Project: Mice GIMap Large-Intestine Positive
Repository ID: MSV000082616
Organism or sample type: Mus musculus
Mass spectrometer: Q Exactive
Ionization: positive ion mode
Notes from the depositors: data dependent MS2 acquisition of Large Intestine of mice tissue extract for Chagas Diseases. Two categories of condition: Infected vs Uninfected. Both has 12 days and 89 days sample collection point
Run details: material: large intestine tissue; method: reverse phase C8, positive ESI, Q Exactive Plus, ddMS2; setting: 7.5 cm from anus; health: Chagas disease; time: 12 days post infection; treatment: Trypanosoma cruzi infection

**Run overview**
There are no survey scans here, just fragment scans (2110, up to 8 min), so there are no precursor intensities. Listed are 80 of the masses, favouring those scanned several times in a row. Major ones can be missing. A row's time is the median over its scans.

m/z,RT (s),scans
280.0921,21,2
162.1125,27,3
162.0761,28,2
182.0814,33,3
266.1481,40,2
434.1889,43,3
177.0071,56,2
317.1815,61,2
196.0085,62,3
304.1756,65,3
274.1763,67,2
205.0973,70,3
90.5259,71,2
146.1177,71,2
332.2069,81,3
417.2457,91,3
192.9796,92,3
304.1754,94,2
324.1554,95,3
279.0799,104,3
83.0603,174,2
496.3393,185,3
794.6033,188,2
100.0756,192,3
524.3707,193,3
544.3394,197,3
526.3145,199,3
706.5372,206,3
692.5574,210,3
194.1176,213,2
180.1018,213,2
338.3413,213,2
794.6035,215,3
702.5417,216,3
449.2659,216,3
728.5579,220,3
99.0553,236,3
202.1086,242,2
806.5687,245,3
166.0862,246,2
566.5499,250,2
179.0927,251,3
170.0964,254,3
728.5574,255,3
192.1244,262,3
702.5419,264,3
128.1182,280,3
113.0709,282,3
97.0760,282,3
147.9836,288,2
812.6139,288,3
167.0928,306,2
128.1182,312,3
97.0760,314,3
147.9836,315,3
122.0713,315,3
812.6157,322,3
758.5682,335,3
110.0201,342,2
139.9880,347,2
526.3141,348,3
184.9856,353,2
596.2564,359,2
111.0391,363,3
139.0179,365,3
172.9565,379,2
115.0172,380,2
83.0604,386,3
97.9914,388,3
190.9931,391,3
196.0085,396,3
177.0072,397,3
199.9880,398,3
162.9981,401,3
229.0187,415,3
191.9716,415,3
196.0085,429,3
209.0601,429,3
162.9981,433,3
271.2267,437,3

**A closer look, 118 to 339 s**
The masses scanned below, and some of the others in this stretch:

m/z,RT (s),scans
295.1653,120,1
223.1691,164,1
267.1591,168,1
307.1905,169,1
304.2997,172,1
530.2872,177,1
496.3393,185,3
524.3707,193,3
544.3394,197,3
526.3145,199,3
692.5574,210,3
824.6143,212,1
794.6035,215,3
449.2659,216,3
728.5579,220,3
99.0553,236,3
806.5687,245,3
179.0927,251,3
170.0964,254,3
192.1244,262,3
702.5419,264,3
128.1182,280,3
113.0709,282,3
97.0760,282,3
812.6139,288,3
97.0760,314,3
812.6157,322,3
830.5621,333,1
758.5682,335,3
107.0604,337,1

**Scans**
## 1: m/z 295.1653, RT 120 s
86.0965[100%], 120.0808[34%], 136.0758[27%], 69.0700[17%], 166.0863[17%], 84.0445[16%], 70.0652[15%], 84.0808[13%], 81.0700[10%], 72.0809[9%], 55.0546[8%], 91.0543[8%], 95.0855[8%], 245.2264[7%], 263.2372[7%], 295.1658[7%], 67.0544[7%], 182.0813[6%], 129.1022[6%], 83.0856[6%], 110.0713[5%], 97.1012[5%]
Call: H-Leu-Tyr-OH, CC(C)CC(N)C(=O)NC(Cc1ccc(O)cc1)C(=O)O or a close isomer (C15H22N2O4, [M+H]+). Likely class: Carboxylic acids and derivatives.
Assigned peaks: m/z 55.0546 C4H7+; m/z 67.0544 C5H7+; m/z 69.0700 C5H9+; m/z 70.0652 C4H8N+; m/z 72.0809 C4H10N+; m/z 81.0700 C6H9+; m/z 83.0856 C6H11+; m/z 84.0445 C4H6NO+; m/z 84.0808 C5H10N+; m/z 86.0965 C5H12N+; m/z 91.0543 C7H7+; m/z 95.0855 C7H11+; m/z 97.1012 C7H13+; m/z 120.0808 C8H10N+; m/z 129.1022 C6H13N2O+; m/z 136.0758 C8H10NO+; m/z 166.0863 C9H12NO2+; m/z 182.0813 C9H12NO3+; m/z 295.1658 precursor
Ranked candidates for C15H22N2O4 [M+H]+: H-Leu-Tyr-OH, CC(C)CC(N)C(=O)NC(Cc1ccc(O)cc1)C(=O)O: 35%; Ile-Tyr, CCC(C)C(N)C(=O)NC(Cc1ccc(O)cc1)C(=O)O: 7%; not listed: 58%

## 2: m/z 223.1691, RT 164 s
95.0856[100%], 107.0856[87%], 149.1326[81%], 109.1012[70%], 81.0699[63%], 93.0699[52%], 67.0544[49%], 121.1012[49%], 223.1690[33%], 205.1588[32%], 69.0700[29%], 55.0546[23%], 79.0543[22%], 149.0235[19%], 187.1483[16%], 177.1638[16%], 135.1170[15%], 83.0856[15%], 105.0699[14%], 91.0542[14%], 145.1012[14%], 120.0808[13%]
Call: The ion is best explained as C14H23O2+.
Assigned peaks: m/z 55.0546 C4H7+; m/z 67.0544 C5H7+; m/z 69.0700 C5H9+; m/z 79.0543 C6H7+; m/z 81.0699 C6H9+; m/z 83.0856 C6H11+; m/z 91.0542 C7H7+; m/z 93.0699 C7H9+; m/z 95.0856 C7H11+; m/z 105.0699 C8H9+; m/z 107.0856 C8H11+; m/z 109.1012 C8H13+; m/z 121.1012 C9H13+; m/z 135.1170 C10H15+ (C4H8O2 lost); m/z 145.1012 C11H13+; m/z 149.1326 C11H17+ (C3H6O2 lost); m/z 177.1638 C13H21+ (CH2O2 lost); m/z 187.1483 C14H19+ (2 H2O lost); m/z 205.1588 C14H21O+ (H2O lost); m/z 223.1690 precursor

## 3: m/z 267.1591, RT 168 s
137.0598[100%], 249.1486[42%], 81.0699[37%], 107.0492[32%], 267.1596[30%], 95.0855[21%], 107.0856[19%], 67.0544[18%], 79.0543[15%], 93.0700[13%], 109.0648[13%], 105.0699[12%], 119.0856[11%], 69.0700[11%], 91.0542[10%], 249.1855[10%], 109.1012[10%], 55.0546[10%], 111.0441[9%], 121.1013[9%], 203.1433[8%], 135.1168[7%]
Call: Ion formula C15H23O4+; adduct and structure open.
Assigned peaks: m/z 55.0546 C4H7+; m/z 67.0544 C5H7+; m/z 69.0700 C5H9+; m/z 79.0543 C6H7+; m/z 81.0699 C6H9+; m/z 91.0542 C7H7+; m/z 93.0700 C7H9+; m/z 95.0855 C7H11+; m/z 105.0699 C8H9+; m/z 107.0492 C7H7O+; m/z 107.0856 C8H11+; m/z 109.0648 C7H9O+; m/z 109.1012 C8H13+; m/z 111.0441 C6H7O2+; m/z 119.0856 C9H11+; m/z 121.1013 C9H13+; m/z 135.1168 C10H15+; m/z 137.0598 C8H9O2+; m/z 203.1433 C14H19O+ (CH2O2 + H2O lost); m/z 249.1486 C15H21O3+ (H2O lost); m/z 267.1596 precursor

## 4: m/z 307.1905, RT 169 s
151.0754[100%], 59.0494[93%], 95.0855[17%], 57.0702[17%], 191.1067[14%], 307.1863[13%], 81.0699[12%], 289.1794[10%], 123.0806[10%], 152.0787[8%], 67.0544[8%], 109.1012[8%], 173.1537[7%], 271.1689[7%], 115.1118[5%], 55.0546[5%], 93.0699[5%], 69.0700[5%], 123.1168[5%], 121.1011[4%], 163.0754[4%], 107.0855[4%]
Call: Ion formula C18H27O4+; adduct and structure open.
Assigned peaks: m/z 55.0546 C4H7+; m/z 57.0702 C4H9+; m/z 59.0494 C3H7O+; m/z 67.0544 C5H7+; m/z 69.0700 C5H9+; m/z 81.0699 C6H9+; m/z 93.0699 C7H9+; m/z 95.0855 C7H11+; m/z 107.0855 C8H11+; m/z 109.1012 C8H13+; m/z 115.1118 C7H15O+; m/z 121.1011 C9H13+; m/z 123.0806 C8H11O+; m/z 123.1168 C9H15+; m/z 151.0754 C9H11O2+; m/z 163.0754 C10H11O2+; m/z 173.1537 C10H21O2+; m/z 191.1067 C12H15O2+; m/z 271.1689 C18H23O2+ (2 H2O lost); m/z 289.1794 C18H25O3+ (H2O lost)

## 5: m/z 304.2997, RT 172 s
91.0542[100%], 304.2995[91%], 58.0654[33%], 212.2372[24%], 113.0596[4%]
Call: Ion formula C21H38N+; adduct and structure open. Likely class: Benzene and substituted derivatives.
Assigned peaks: m/z 58.0654 C3H8N+; m/z 91.0542 C7H7+; m/z 212.2372 C14H30N+ (C7H8 lost); m/z 304.2995 precursor

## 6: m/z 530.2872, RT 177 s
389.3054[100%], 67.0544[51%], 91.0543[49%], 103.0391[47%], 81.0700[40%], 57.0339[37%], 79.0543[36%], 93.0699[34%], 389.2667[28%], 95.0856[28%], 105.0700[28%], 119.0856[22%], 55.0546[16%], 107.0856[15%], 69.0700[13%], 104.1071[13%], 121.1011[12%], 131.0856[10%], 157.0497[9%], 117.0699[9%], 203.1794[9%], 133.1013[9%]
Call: Best ion formula, uncertain: C26H45NO8P+.
Assigned peaks: m/z 55.0546 C4H7+; m/z 57.0339 C3H5O+; m/z 67.0544 C5H7+; m/z 69.0700 C5H9+; m/z 79.0543 C6H7+; m/z 81.0700 C6H9+; m/z 91.0543 C7H7+; m/z 93.0699 C7H9+; m/z 95.0856 C7H11+; m/z 103.0391 C4H7O3+; m/z 104.1071 C5H14NO+; m/z 105.0700 C8H9+; m/z 107.0856 C8H11+; m/z 117.0699 C9H9+; m/z 119.0856 C9H11+; m/z 121.1011 C9H13+; m/z 131.0856 C10H11+; m/z 133.1013 C10H13+; m/z 157.0497 C7H9O4+; m/z 203.1794 C15H23+; m/z 389.3054 C25H41O3+

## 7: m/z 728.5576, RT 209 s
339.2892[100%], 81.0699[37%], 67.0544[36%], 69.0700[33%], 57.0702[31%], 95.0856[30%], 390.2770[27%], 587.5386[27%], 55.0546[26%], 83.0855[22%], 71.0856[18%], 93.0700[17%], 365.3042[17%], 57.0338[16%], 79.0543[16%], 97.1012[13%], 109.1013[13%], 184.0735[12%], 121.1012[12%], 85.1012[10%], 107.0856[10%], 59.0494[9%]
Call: Ion formula C39H80NNaO7P+; adduct and structure open. Another ion of the same compound would help confirm this.
Assigned peaks: m/z 55.0546 C4H7+; m/z 57.0338 C3H5O+; m/z 57.0702 C4H9+; m/z 59.0494 C3H7O+; m/z 67.0544 C5H7+; m/z 69.0700 C5H9+; m/z 71.0856 C5H11+; m/z 79.0543 C6H7+; m/z 81.0699 C6H9+; m/z 83.0855 C6H11+; m/z 85.1012 C6H13+; m/z 93.0700 C7H9+; m/z 95.0856 C7H11+; m/z 97.1012 C7H13+; m/z 107.0856 C8H11+; m/z 109.1013 C8H13+; m/z 121.1012 C9H13+; m/z 339.2892 C21H39O3+; m/z 587.5386 C37H72NaO3+

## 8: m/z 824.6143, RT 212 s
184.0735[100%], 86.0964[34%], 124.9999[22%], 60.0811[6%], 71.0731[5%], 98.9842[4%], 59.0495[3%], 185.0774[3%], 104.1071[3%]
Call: Ion formula C47H87NO8P+; adduct and structure open. Likely class: Glycerophospholipids.
Assigned peaks: m/z 60.0811 C3H10N+; m/z 86.0964 C5H12N+; m/z 124.9999 C2H6O4P+; m/z 184.0735 C5H15NO4P+

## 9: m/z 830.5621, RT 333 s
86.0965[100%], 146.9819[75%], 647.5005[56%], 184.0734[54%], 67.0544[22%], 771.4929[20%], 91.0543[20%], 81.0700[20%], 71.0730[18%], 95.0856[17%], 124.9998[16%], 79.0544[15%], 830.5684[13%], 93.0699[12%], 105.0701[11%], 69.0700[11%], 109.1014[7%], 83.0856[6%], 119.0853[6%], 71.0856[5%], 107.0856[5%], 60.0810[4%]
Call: Likely formula C46H82NO8P ([M+Na]+, ion C46H82NNaO8P+). Likely class: Glycerophospholipids.
Assigned peaks: m/z 60.0810 C3H10N+; m/z 67.0544 C5H7+; m/z 69.0700 C5H9+; m/z 71.0856 C5H11+; m/z 79.0544 C6H7+; m/z 81.0700 C6H9+; m/z 83.0856 C6H11+; m/z 86.0965 C5H12N+; m/z 91.0543 C7H7+; m/z 93.0699 C7H9+; m/z 95.0856 C7H11+; m/z 105.0701 C8H9+; m/z 107.0856 C8H11+; m/z 109.1014 C8H13+; m/z 119.0853 C9H11+; m/z 146.9819 C2H5NaO4P+; m/z 771.4929 C43H73NaO8P+ (C3H9N lost); m/z 830.5684 precursor

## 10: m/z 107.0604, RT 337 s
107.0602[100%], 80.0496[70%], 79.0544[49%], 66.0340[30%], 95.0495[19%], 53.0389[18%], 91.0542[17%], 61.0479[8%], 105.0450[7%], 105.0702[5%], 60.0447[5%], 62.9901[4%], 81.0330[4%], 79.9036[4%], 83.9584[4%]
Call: Ion formula C6H7N2+; adduct and structure open.
Assigned peaks: m/z 53.0389 C4H5+ (C2H2N2 lost); m/z 66.0340 C4H4N+ (C2H3N lost); m/z 80.0496 C5H6N+ (HCN lost); m/z 107.0602 precursor

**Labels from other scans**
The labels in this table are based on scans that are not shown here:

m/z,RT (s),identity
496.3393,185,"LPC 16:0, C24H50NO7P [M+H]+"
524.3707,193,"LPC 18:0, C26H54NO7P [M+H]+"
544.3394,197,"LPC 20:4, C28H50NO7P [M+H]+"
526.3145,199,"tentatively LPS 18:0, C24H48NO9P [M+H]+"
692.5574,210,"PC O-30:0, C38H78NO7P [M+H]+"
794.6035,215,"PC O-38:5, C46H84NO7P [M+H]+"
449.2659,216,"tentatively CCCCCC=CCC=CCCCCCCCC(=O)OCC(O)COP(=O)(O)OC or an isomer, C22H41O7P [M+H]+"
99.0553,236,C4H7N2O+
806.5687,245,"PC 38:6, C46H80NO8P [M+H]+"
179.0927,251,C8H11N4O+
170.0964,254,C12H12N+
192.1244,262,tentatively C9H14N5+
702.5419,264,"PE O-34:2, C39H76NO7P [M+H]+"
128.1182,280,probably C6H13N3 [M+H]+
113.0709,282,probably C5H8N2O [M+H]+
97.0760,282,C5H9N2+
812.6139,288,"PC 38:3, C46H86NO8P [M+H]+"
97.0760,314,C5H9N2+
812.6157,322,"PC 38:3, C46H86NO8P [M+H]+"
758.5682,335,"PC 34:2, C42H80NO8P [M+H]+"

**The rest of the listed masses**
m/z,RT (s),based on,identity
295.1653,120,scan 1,"H-Leu-Tyr-OH or an isomer, C15H22N2O4 [M+H]+"
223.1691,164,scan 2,C14H23O2+
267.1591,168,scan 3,C15H23O4+
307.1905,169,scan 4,C18H27O4+
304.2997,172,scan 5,C21H38N+
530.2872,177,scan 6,tentatively C26H45NO8P+
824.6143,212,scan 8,C47H87NO8P+
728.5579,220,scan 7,probably C39H80NNaO7P+
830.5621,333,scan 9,probably C46H82NO8P [M+Na]+
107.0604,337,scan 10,C6H7N2+